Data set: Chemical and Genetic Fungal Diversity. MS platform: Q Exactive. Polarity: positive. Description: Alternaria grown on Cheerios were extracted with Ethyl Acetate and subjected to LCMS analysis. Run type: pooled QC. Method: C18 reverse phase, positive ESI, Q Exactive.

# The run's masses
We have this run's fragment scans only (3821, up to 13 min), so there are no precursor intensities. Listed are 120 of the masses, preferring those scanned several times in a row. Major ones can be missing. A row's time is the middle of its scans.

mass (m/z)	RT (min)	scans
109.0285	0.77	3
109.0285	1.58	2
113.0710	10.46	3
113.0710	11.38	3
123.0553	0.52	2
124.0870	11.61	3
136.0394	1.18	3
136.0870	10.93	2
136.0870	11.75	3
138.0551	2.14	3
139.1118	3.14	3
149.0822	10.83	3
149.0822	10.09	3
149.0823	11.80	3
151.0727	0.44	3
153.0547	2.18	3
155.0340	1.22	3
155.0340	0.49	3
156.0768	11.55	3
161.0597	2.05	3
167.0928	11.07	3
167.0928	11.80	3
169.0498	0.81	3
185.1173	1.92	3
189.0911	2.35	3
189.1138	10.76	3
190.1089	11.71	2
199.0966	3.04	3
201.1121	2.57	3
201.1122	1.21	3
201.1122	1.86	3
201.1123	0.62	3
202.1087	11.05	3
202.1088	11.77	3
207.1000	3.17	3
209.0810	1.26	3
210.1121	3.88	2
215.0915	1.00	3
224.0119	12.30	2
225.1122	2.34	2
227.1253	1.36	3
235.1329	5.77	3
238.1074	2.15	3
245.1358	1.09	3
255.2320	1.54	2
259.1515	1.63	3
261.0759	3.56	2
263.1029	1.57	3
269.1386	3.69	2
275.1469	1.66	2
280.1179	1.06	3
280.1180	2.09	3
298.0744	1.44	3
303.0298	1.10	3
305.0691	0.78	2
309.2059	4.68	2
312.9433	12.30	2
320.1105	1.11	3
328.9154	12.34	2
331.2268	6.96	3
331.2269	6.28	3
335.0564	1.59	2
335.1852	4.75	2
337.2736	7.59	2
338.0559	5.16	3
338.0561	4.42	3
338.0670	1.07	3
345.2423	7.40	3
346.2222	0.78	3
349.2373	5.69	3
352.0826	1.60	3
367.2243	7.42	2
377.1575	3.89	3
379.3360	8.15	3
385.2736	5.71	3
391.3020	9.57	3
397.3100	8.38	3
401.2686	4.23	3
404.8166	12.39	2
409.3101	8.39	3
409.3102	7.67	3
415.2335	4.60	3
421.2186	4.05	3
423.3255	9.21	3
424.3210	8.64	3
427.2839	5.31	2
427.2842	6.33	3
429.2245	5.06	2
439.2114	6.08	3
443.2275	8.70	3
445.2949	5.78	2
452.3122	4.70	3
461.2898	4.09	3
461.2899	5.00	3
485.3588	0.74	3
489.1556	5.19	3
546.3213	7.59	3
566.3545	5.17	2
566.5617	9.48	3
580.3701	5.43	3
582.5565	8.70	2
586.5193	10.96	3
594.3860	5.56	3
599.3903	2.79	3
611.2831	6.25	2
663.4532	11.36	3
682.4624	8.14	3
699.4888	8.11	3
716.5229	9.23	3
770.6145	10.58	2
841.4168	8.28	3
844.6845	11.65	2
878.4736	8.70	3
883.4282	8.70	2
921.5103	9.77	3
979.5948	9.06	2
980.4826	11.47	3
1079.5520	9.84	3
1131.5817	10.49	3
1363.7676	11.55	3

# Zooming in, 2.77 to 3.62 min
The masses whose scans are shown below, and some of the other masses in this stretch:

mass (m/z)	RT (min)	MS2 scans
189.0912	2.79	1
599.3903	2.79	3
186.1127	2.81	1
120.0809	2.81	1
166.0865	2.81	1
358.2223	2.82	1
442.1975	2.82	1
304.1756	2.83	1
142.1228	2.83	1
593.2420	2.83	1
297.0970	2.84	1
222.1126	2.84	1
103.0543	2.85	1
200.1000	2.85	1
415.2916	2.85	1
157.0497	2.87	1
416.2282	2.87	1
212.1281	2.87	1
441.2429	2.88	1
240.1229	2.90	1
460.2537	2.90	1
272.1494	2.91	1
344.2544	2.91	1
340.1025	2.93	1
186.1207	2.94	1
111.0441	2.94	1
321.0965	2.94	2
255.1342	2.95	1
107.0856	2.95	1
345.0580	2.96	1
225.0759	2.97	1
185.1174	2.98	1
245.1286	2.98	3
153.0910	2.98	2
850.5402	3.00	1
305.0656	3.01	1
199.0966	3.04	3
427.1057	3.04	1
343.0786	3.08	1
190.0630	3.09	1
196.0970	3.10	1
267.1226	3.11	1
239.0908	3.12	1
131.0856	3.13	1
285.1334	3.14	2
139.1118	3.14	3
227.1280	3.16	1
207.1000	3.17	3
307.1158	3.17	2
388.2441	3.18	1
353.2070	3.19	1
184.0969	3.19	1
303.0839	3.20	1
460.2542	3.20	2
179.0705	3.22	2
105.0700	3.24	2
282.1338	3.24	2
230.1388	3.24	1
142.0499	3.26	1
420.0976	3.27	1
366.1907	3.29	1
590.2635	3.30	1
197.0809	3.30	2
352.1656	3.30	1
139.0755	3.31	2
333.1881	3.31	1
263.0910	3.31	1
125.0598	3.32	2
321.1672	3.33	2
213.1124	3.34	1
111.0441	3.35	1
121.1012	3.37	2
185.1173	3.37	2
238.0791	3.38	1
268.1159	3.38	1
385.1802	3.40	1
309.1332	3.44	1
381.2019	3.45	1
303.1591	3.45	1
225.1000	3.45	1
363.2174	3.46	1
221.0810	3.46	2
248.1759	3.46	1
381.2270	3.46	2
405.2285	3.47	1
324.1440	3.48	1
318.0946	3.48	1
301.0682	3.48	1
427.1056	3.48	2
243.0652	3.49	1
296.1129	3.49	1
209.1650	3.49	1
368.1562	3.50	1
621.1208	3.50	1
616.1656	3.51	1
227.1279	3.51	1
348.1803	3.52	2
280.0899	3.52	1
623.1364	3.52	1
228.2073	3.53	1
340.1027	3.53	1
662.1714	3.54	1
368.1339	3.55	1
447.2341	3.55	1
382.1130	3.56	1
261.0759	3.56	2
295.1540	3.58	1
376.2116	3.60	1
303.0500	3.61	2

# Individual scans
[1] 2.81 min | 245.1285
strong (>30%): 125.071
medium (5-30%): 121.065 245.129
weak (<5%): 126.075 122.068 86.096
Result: Likely formula C14H16N2O2 ([M+H]+, ion C14H17N2O2+).
Possible structures for C14H16N2O2 [M+H]+ (probability):
- Cn1cc(NC2CCCc3occc32)ccc1=O: 0.10
- other: 0.90
Fragment ions:
- 121.065 C8H9O+
- 125.071 C6H9N2O+
- 245.129 C14H17N2O2+ precursor

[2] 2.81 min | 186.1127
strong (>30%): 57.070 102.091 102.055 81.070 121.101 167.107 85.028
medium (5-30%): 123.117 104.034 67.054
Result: Likely formula C9H15NO3 ([M+H]+, ion C9H16NO3+).
Possible structures for C9H15NO3 [M+H]+ (probability):
- CC(=O)CC(=O)NC(=O)CC(C)C (in silico): 0.07
- 2-methyl-N-(3-oxobutanoyl)butanamide, CCC(C)C(=O)NC(=O)CC(C)=O: 0.06
- N-(3-oxobutanoyl)pentanamide, CCCCC(=O)NC(=O)CC(C)=O: 0.04
- other: 0.83
Fragment ions:
- 57.070 C4H9+
- 67.054 C5H7+
- 81.070 C6H9+
- 85.028 C4H5O2+
- 102.055 C4H8NO2+ (C5H8O lost)
- 102.091 C5H12NO+ (C4H4O2 lost)
- 104.034 C3H6NO3+ (C6H10 lost)

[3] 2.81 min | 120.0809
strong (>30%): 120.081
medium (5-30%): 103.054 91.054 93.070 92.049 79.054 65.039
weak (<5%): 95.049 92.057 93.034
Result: Composition C8H10N+; not identified further.
Fragment ions:
- 65.039 C5H5+ (C3H5N lost)
- 79.054 C6H7+ (C2H3N lost)
- 91.054 C7H7+ (CH3N lost)
- 92.049 C6H6N+ (C2H4 lost)
- 93.070 C7H9+ (HCN lost)
- 103.054 C8H7+ (NH3 lost)
- 120.081 C8H10N+ precursor

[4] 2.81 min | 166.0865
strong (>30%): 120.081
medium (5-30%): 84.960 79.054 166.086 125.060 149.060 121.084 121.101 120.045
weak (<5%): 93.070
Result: Composition C9H12NO2+; not identified further. Possibly formed in the source.
Fragment ions:
- 79.054 C6H7+ (C3H5NO2 lost)
- 93.070 C7H9+ (C2H3NO2 lost)
- 120.045 C7H6NO+ (C2H6O lost)
- 120.081 C8H10N+ (CH2O2 lost)
- 125.060 C7H9O2+ (C2H3N lost)
- 149.060 C9H9O2+ (NH3 lost)
- 166.086 C9H12NO2+ precursor

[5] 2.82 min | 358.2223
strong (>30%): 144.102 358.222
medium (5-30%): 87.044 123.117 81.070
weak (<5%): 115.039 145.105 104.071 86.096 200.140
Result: Likely formula C18H31NO6 ([M+H]+, ion C18H32NO6+).
Fragment ions:
- 81.070 C6H9+
- 86.096 C5H12N+
- 87.044 C4H7O2+
- 104.071 C4H10NO2+
- 115.039 C5H7O3+
- 123.117 C9H15+
- 144.102 C7H14NO2+
- 358.222 C18H32NO6+ precursor

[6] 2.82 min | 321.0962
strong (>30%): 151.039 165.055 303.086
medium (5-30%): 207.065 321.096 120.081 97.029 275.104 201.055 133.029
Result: Precursor loses H2O to 303.086. Fragments with one fitting formula: 120.081 C8H10N+, 97.029 C5H5O2+.

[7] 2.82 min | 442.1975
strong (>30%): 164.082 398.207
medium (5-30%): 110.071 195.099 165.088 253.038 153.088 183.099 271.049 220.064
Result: Likely formula C23H27N3O6 ([M+H]+, ion C23H28N3O6+).
Fragment ions:
- 110.071 C5H8N3+
- 164.082 C8H10N3O+
- 398.207 C22H28N3O4+ (CO2 lost)

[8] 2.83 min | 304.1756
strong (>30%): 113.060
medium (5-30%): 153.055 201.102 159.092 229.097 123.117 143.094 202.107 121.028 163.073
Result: [M+NH4]+ of C14H22O6; best candidate, uncertain: C=C(C)C(=O)OCCOCCOCCOC(=O)C(=C)C.
Possible structures for C14H22O6 [M+NH4]+ (probability):
- C=C(C)C(=O)OCCOCCOCCOC(=O)C(=C)C: 0.59
- other: 0.41
Fragment ions:
- 113.060 C6H9O2+
- 121.028 C7H5O2+
- 123.117 C9H15+
- 153.055 C8H9O3+

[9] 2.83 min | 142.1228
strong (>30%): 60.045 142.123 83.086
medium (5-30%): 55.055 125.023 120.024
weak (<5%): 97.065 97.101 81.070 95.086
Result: Likely formula C8H15NO ([M+H]+, ion C8H16NO+).
Possible structures for C8H15NO [M+H]+ (probability):
- N-Cyclohexylacetamide, CC(=O)NC1CCCCC1: 0.47
- other: 0.53
Fragment ions:
- 55.055 C4H7+ (C4H9NO lost)
- 60.045 C2H6NO+ (C6H10 lost)
- 83.086 C6H11+ (C2H5NO lost)
- 97.065 C6H9O+ (C2H7N lost)
- 142.123 C8H16NO+ precursor

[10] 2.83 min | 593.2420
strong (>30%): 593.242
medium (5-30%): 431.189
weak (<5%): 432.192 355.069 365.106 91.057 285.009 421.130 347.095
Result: Likely formula C24H42O15 ([M+Na]+, ion C24H42NaO15+).
Fragment ions:
- 365.106 C12H22NaO11+
- 431.189 C18H32NaO10+
- 593.242 C24H42NaO15+ precursor

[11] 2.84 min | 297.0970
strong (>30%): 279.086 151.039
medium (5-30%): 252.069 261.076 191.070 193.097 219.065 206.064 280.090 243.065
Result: Likely formula C14H16O7 ([M+H]+, ion C14H17O7+).
Possible structures for C14H16O7 [M+H]+ (probability):
- Cc1cc(O)cc2c1C(=O)CC(O)(CC(O)CC(=O)O)O2 (in silico): 0.10
- CC(=O)Oc1cc(O)c(C)cc1C(=O)CC(O)CC(=O)O: 0.09
- other: 0.81
Fragment ions:
- 151.039 C8H7O3+
- 191.070 C11H11O3+
- 219.065 C12H11O4+ (C2H6O3 lost)
- 243.065 C14H11O4+ (3 H2O lost)
- 261.076 C14H13O5+ (2 H2O lost)
- 279.086 C14H15O6+ (H2O lost)

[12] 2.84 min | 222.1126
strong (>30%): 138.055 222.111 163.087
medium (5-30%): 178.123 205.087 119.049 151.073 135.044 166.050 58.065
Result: Precursor loses NH3 to 205.087, CO2 to 178.123, C4H8 to 166.050. Fragments with one fitting formula: 138.055 C7H8NO2+, 58.065 C3H8N+.

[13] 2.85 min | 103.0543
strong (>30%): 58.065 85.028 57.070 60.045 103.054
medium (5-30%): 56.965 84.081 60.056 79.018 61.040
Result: Unassigned.

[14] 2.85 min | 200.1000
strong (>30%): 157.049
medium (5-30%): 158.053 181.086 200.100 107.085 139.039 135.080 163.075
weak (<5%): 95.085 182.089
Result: Likely formula C10H14O4 ([M+H]+, ion C10H15O4+). The selected precursor is its M+1 isotope peak.

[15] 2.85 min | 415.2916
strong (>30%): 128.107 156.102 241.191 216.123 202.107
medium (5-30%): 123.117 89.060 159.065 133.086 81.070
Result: Candidate ion formulas, none certain: C20H39N4O5+ 0.58. If right, neutral C20H38N4O5, [M+H]+. Assuming C20H39N4O5+: fragments: 241.191 C13H25N2O2+, 216.123 C10H18NO4+, 202.107 C9H16NO4+, 159.065 C7H11O4+, 156.102 C8H14NO2+, 128.107 C7H14NO+, 123.117 C9H15+, 81.070 C6H9+.

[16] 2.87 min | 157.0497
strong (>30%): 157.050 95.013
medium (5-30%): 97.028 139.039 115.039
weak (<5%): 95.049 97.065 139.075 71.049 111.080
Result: Composition C7H9O4+; not identified further.
Fragment ions:
- 71.049 C4H7O+ (C3H2O3 lost)
- 95.013 C5H3O2+ (C2H6O2 lost)
- 95.049 C6H7O+ (CH2O3 lost)
- 97.028 C5H5O2+ (C2H4O2 lost)
- 115.039 C5H7O3+ (C2H2O lost)
- 139.039 C7H7O3+ (H2O lost)
- 157.050 C7H9O4+ precursor

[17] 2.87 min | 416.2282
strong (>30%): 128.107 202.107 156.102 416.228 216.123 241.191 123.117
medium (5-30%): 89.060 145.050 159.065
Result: Likely formula C20H33NO8 ([M+H]+, ion C20H34NO8+). A better scan would help confirm this.
Fragment ions:
- 89.060 C4H9O2+
- 123.117 C9H15+
- 128.107 C7H14NO+
- 145.050 C6H9O4+
- 156.102 C8H14NO2+
- 159.065 C7H11O4+
- 202.107 C9H16NO4+
- 216.123 C10H18NO4+
- 416.228 C20H34NO8+ precursor

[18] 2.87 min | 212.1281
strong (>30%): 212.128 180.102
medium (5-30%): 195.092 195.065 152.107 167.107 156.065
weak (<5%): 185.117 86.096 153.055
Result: Likely formula C11H17NO3 ([M+H]+, ion C11H18NO3+).
Fragment ions:
- 86.096 C5H12N+
- 152.107 C9H14NO+ (C2H4O2 lost)
- 153.055 C8H9O3+ (C3H9N lost)
- 156.065 C7H10NO3+ (C4H8 lost)
- 167.107 C10H15O2+ (CH3NO lost)
- 180.102 C10H14NO2+ (CH4O lost)
- 185.117 C10H17O3+ (HCN lost)
- 212.128 C11H18NO3+ precursor

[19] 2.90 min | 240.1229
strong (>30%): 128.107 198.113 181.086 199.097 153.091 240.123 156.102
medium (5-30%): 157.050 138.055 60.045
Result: Composition C12H18NO4+; not identified further.
Fragment ions:
- 60.045 C2H6NO+
- 128.107 C7H14NO+
- 138.055 C7H8NO2+
- 153.091 C9H13O2+ (C3H5NO2 lost)
- 156.102 C8H14NO2+ (C4H4O2 lost)
- 157.050 C7H9O4+ (C5H9N lost)
- 181.086 C10H13O3+ (C2H5NO lost)
- 198.113 C10H16NO3+ (C2H2O lost)
- 199.097 C10H15O4+ (C2H3N lost)
- 240.123 C12H18NO4+ precursor

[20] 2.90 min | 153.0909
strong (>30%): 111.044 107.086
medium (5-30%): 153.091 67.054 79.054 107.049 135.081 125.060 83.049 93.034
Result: Composition C9H13O2+; not identified further.
Fragment ions:
- 67.054 C5H7+ (C4H6O2 lost)
- 79.054 C6H7+ (C3H6O2 lost)
- 83.049 C5H7O+ (C4H6O lost)
- 93.034 C6H5O+ (C3H8O lost)
- 107.049 C7H7O+ (C2H6O lost)
- 107.086 C8H11+ (CH2O2 lost)
- 111.044 C6H7O2+ (C3H6 lost)
- 125.060 C7H9O2+ (C2H4 lost)
- 135.081 C9H11O+ (H2O lost)
- 153.091 C9H13O2+ precursor

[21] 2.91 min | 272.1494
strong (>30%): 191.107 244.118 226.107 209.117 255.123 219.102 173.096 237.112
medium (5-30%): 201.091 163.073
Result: Composition C13H22NO5+; not identified further.
Fragment ions:
- 173.096 C12H13O+
- 191.107 C12H15O2+
- 201.091 C13H13O2+
- 209.117 C12H17O3+ (CH5NO2 lost)
- 219.102 C13H15O3+ (2 H2O + NH3 lost)
- 226.107 C11H16NO4+ (C2H6O lost)
- 237.112 C13H17O4+ (H2O + NH3 lost)
- 244.118 C11H18NO5+ (C2H4 lost)
- 255.123 C13H19O5+ (NH3 lost)

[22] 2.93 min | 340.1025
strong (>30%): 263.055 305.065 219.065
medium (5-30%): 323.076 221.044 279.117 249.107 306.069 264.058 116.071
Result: Composition C15H18NO8+; not identified further.
Fragment ions:
- 219.065 C12H11O4+
- 221.044 C11H9O5+
- 263.055 C13H11O6+ (C2H7NO2 lost)
- 305.065 C15H13O7+ (H2O + NH3 lost)
- 323.076 C15H15O8+ (NH3 lost)

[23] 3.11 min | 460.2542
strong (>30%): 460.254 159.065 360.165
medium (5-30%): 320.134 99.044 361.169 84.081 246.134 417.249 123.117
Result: Likely formula C22H37NO9 ([M+H]+, ion C22H38NO9+).
Possible structures for C22H37NO9 [M+H]+ (probability):
- COC(=O)CCC(=O)OCCOC(=O)CCC(=O)OCCN1C(C)(C)CC(O)CC1(C)C (in silico): 0.18
- other: 0.82
Fragment ions:
- 84.081 C5H10N+
- 99.044 C5H7O2+
- 123.117 C9H15+
- 159.065 C7H11O4+
- 246.134 C11H20NO5+
- 320.134 C13H22NO8+
- 360.165 C16H26NO8+
- 417.249 C21H37O8+ (HNCO lost)
- 460.254 C22H38NO9+ precursor

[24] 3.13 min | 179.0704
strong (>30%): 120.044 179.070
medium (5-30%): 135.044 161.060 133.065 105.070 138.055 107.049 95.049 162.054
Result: Likely formula C10H10O3 ([M+H]+, ion C10H11O3+).

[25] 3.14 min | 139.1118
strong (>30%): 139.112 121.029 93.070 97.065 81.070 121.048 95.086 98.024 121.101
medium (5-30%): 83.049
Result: Likely formula C9H14O ([M+H]+, ion C9H15O+).
Fragment ions:
- 81.070 C6H9+ (C3H6O lost)
- 83.049 C5H7O+ (C4H8 lost)
- 93.070 C7H9+ (C2H6O lost)
- 95.086 C7H11+ (C2H4O lost)
- 97.065 C6H9O+ (C3H6 lost)
- 121.101 C9H13+ (H2O lost)
- 139.112 C9H15O+ precursor

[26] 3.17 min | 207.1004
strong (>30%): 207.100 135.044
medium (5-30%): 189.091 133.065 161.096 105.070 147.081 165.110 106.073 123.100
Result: Precursor loses H2O to 189.091, CH2O2 to 161.096, C2H4O2 to 147.081. Fragments with one fitting formula: 105.070 C8H9+.

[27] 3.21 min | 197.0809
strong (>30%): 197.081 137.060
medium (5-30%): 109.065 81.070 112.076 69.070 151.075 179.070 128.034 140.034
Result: Composition C10H13O4+; not identified further.
Fragment ions:
- 69.070 C5H9+
- 81.070 C6H9+
- 109.065 C7H9O+ (C3H4O3 lost)
- 137.060 C8H9O2+ (C2H4O2 lost)
- 151.075 C9H11O2+ (CH2O2 lost)
- 179.070 C10H11O3+ (H2O lost)
- 197.081 C10H13O4+ precursor

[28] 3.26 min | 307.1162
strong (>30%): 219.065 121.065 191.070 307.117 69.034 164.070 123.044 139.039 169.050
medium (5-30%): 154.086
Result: Likely formula C16H18O6 ([M+H]+, ion C16H19O6+).
Possible structures for C16H18O6 [M+H]+ (probability):
- 13-hydroxy-10,11-dehydrocurvularin, CC1CC(O)CC=CC(=O)c2c(O)cc(O)cc2CC(=O)O1: 0.26
- 12-oxocurvularin, CC1CCC(=O)CCC(=O)c2c(O)cc(O)cc2CC(=O)O1: 0.08
- [IIN-based: Match], CC1CCCC2OC2C(=O)c2c(O)cc(O)cc2CC(=O)O1: 0.04
- other: 0.62
Fragment ions:
- 69.034 C4H5O+
- 121.065 C8H9O+
- 123.044 C7H7O2+
- 139.039 C7H7O3+
- 169.050 C8H9O4+
- 191.070 C11H11O3+
- 219.065 C12H11O4+ (C4H8O2 lost)
- 307.117 C16H19O6+ precursor

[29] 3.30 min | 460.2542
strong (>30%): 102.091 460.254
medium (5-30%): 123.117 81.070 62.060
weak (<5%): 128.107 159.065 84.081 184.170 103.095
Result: Ion formula probably C22H38NO9+. A better scan would help confirm this.
Fragment ions:
- 62.060 C2H8NO+
- 81.070 C6H9+
- 102.091 C5H12NO+
- 123.117 C9H15+
- 128.107 C7H14NO+
- 159.065 C7H11O4+
- 460.254 C22H38NO9+ precursor

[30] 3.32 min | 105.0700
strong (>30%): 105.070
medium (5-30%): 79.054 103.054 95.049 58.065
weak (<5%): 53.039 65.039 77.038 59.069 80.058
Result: Composition C8H9+; not identified further.

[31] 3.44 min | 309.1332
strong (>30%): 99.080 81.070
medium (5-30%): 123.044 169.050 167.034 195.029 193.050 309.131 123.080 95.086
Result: [M+H]+ of C16H20O6; best candidate, uncertain: 11-Hydroxycurvularin, CC1CCCC(O)CC(=O)c2c(O)cc(O)cc2CC(=O)O1.
Possible structures for C16H20O6 [M+H]+ (probability):
- 11-Hydroxycurvularin, CC1CCCC(O)CC(=O)c2c(O)cc(O)cc2CC(=O)O1: 0.68
- Curvulone C, CC1CCCC(CC(=O)c2c(O)cc(O)cc2CC(=O)O)O1: 0.09
- Sumalactone D, CC(O)C1CCCCC(=O)c2c(O)cc(O)cc2CC(=O)O1: 0.04
- other: 0.19
Fragment ions:
- 81.070 C6H9+
- 95.086 C7H11+
- 99.080 C6H11O+
- 123.044 C7H7O2+
- 123.080 C8H11O+
- 167.034 C8H7O4+
- 169.050 C8H9O4+
- 193.050 C10H9O4+
- 195.029 C9H7O5+
- 309.131 C16H21O6+ precursor

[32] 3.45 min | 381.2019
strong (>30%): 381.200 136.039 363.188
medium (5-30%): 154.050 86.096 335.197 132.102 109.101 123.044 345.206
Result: Precursor loses CH2O2 to 335.197. Fragments with one fitting formula: 154.050 C7H8NO3+, 132.102 C6H14NO2+, 123.044 C7H7O2+, 109.101 C8H13+, 86.096 C5H12N+.

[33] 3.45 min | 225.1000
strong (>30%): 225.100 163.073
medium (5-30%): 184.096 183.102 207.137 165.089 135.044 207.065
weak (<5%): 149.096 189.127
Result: Fragments with one fitting formula: 149.096 C10H13O+.

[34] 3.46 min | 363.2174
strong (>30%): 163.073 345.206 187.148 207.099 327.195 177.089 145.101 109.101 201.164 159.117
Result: Likely formula C21H30O5 ([M+H]+, ion C21H31O5+).
Fragment ions:
- 109.101 C8H13+
- 145.101 C11H13+
- 159.117 C12H15+
- 187.148 C14H19+
- 201.164 C15H21+
- 327.195 C21H27O3+ (2 H2O lost)
- 345.206 C21H29O4+ (H2O lost)

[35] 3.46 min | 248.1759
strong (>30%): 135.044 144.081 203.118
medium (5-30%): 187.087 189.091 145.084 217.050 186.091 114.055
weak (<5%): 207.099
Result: Composition C14H22N3O+; not identified further. Class: Indoles and derivatives.
Fragment ions:
- 144.081 C10H10N+
- 203.118 C12H15N2O+ (C2H7N lost)

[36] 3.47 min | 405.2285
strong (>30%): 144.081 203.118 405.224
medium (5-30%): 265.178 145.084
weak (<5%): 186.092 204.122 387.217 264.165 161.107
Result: Composition C24H29N4O2+; not identified further.
Fragment ions:
- 144.081 C10H10N+
- 186.092 C12H12NO+
- 203.118 C12H15N2O+
- 405.224 C24H29N4O2+ precursor

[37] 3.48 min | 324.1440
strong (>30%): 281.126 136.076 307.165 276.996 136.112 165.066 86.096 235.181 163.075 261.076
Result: Ion formula probably C16H22NO6+.
Fragment ions:
- 86.096 C5H12N+
- 136.076 C8H10NO+
- 136.112 C9H14N+
- 163.075 C10H11O2+
- 261.076 C14H13O5+
- 281.126 C14H19NO5+•

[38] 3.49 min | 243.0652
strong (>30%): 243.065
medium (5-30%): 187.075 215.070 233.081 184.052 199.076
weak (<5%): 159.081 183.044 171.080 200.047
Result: Likely formula C14H10O4 ([M+H]+, ion C14H11O4+).
Fragment ions:
- 159.081 C11H11O+ (C3O3 lost)
- 171.080 C12H11O+ (C2O3 lost)
- 183.044 C12H7O2+ (C2H4O2 lost)
- 184.052 C12H8O2+•
- 187.075 C12H11O2+ (C2O2 lost)
- 199.076 C13H11O2+ (CO2 lost)
- 215.070 C13H11O3+ (CO lost)
- 243.065 C14H11O4+ precursor

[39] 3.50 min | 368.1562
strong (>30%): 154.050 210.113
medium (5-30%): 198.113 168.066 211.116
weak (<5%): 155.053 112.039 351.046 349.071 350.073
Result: Fragments with one fitting formula: 168.066 C8H10NO3+, 154.050 C7H8NO3+.

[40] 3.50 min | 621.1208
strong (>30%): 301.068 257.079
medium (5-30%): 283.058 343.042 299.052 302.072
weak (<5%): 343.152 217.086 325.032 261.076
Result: Ion formula probably C29H26NaO14+. Another ion of the same compound would help confirm this.
Fragment ions:
- 257.079 C13H14NaO4+
- 283.058 C14H12NaO5+
- 299.052 C14H12NaO6+
- 301.068 C14H14NaO6+
- 343.042 C15H12NaO8+

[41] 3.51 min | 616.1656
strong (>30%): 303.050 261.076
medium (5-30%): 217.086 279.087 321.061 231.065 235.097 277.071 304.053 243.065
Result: Likely formula C29H26O14 ([M+NH4]+, ion C29H30NO14+). A better scan would help confirm this.
Fragment ions:
- 217.086 C13H13O3+
- 231.065 C13H11O4+
- 235.097 C13H15O4+
- 243.065 C14H11O4+
- 261.076 C14H13O5+
- 277.071 C14H13O6+
- 279.087 C14H15O6+
- 303.050 C15H11O7+
- 321.061 C15H13O8+

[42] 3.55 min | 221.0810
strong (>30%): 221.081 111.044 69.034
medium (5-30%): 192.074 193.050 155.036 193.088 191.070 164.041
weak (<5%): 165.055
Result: Composition C12H13O4+; not identified further.
Fragment ions:
- 69.034 C4H5O+
- 111.044 C6H7O2+
- 165.055 C9H9O3+ (C3H4O lost)
- 191.070 C11H11O3+ (CH2O lost)
- 193.050 C10H9O4+ (C2H4 lost)
- 221.081 C12H13O4+ precursor

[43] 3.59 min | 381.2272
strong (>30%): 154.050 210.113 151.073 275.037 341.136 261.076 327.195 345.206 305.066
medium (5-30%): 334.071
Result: Precursor loses 2 H2O to 345.206, 3 H2O to 327.195. Fragments with one fitting formula: 154.050 C7H8NO3+.

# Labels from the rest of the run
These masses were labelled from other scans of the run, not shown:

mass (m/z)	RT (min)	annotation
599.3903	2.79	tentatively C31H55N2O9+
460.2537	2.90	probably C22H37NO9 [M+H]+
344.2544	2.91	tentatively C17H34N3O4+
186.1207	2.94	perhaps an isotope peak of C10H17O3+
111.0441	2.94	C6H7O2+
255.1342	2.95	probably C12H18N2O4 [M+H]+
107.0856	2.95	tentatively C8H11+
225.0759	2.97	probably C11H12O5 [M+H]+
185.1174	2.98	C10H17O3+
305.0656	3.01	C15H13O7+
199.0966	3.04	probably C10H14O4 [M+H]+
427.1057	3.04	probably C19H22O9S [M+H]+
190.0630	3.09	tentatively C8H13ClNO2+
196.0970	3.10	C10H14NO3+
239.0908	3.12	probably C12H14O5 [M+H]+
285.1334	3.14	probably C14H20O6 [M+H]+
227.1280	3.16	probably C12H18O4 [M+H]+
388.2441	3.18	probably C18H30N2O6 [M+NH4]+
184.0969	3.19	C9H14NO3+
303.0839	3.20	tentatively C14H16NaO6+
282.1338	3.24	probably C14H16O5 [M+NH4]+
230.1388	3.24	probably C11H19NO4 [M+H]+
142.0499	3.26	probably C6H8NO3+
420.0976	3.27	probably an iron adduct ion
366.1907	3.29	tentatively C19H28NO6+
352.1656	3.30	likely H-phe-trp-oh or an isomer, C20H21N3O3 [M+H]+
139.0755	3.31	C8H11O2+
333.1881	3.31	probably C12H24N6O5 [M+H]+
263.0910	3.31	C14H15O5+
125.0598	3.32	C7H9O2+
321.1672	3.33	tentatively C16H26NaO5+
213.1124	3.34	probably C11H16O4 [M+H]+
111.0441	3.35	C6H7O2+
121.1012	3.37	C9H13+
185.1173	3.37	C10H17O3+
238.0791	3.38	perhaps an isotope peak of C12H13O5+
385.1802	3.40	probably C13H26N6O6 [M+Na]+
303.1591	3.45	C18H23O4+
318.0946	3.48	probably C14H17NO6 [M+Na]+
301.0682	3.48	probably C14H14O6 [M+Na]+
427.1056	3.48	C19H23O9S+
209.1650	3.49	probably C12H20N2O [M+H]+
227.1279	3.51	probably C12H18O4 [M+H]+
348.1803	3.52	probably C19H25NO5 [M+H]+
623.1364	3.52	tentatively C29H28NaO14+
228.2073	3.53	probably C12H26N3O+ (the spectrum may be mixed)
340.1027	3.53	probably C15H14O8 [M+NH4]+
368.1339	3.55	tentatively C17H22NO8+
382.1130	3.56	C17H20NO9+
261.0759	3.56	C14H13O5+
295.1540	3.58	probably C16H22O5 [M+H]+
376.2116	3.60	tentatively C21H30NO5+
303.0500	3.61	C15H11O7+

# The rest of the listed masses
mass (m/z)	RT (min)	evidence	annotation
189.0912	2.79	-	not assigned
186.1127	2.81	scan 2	probably C9H15NO3 [M+H]+
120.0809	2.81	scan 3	C8H10N+
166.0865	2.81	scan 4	C9H12NO2+
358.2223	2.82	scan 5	probably C18H31NO6 [M+H]+
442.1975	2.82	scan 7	probably C23H27N3O6 [M+H]+
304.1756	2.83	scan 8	tentatively C=C(C)C(=O)OCCOCCOCCOC(=O)C(=C)C, C14H22O6 [M+NH4]+, usually a lab contaminant
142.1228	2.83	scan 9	probably C8H15NO [M+H]+
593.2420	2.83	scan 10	probably C24H42O15 [M+Na]+
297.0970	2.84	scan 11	probably C14H16O7 [M+H]+
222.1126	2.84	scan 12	not assigned
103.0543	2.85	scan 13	not assigned
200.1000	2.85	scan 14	perhaps an isotope peak of C10H15O4+
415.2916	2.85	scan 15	not assigned
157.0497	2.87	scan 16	C7H9O4+
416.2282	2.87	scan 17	probably C20H33NO8 [M+H]+
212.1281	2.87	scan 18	probably C11H17NO3 [M+H]+
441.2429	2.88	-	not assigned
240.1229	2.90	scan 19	C12H18NO4+
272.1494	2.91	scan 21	C13H22NO5+
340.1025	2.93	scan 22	C15H18NO8+
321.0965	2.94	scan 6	not assigned
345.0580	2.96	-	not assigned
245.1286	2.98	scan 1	probably C14H16N2O2 [M+H]+
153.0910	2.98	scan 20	C9H13O2+
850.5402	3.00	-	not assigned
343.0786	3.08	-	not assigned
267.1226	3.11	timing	probably [M+H-H2O]+ of the molecule that gives 285.1334 (C14H20O6)
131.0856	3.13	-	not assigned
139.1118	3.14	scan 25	probably C9H14O [M+H]+
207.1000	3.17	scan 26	not assigned
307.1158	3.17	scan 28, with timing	probably C16H18O6 [M+H]+, though it may just be [M+Na]+ of the molecule that gives 285.1334 (C14H20O6)
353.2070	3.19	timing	probably [M+H-H2O]+ of the molecule that gives 388.2441 (C18H30N2O6)
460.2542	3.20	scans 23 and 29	probably C22H37NO9 [M+H]+
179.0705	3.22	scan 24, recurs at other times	probably C10H10O3 [M+H]+ (perhaps background, or a peak's tail)
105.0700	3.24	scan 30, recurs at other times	probably C8H9+ (perhaps background, or a peak's tail)
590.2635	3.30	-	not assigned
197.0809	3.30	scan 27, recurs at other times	C10H13O4+ (perhaps background, or a peak's tail)
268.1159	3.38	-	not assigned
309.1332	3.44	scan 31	tentatively 11-Hydroxycurvularin, C16H20O6 [M+H]+
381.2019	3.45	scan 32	not assigned
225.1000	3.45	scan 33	not assigned
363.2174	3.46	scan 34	probably C21H30O5 [M+H]+
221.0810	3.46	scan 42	C12H13O4+
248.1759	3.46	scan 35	C14H22N3O+
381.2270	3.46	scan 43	not assigned
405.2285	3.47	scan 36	C24H29N4O2+
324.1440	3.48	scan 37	tentatively C16H22NO6+
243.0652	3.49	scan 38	probably C14H10O4 [M+H]+
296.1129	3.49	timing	probably [M+NH4]+ of the molecule that gives 301.0682 (C14H14O6)
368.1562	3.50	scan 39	not assigned
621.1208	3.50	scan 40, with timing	probably [M+Na]+ of the molecule that gives 616.1656 (C29H26O14)
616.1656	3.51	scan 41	probably C29H26O14 [M+NH4]+
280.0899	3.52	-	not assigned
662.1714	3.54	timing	probably [2M+NH4]+ of the molecule that gives 340.1027 (C15H14O8)
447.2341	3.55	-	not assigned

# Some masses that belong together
- At 3.14 min, 2 masses probably come from one molecule, C14H20O6: 285.1334 [M+H]+ and 267.1226 [M+H-H2O]+.
- At 3.18 min, 2 masses probably come from one molecule, C18H30N2O6: 388.2441 [M+NH4]+ and 353.2070 [M+H-H2O]+.
- At 3.48 min, 2 masses probably come from one molecule, C14H14O6: 301.0682 [M+Na]+ and 296.1129 [M+NH4]+.
- At 3.51 min, 2 masses probably come from one molecule, C29H26O14: 616.1656 [M+NH4]+ and 621.1208 [M+Na]+.
- At 3.53 min, 2 masses probably come from one molecule, C15H14O8: 340.1027 [M+NH4]+ and 662.1714 [2M+NH4]+.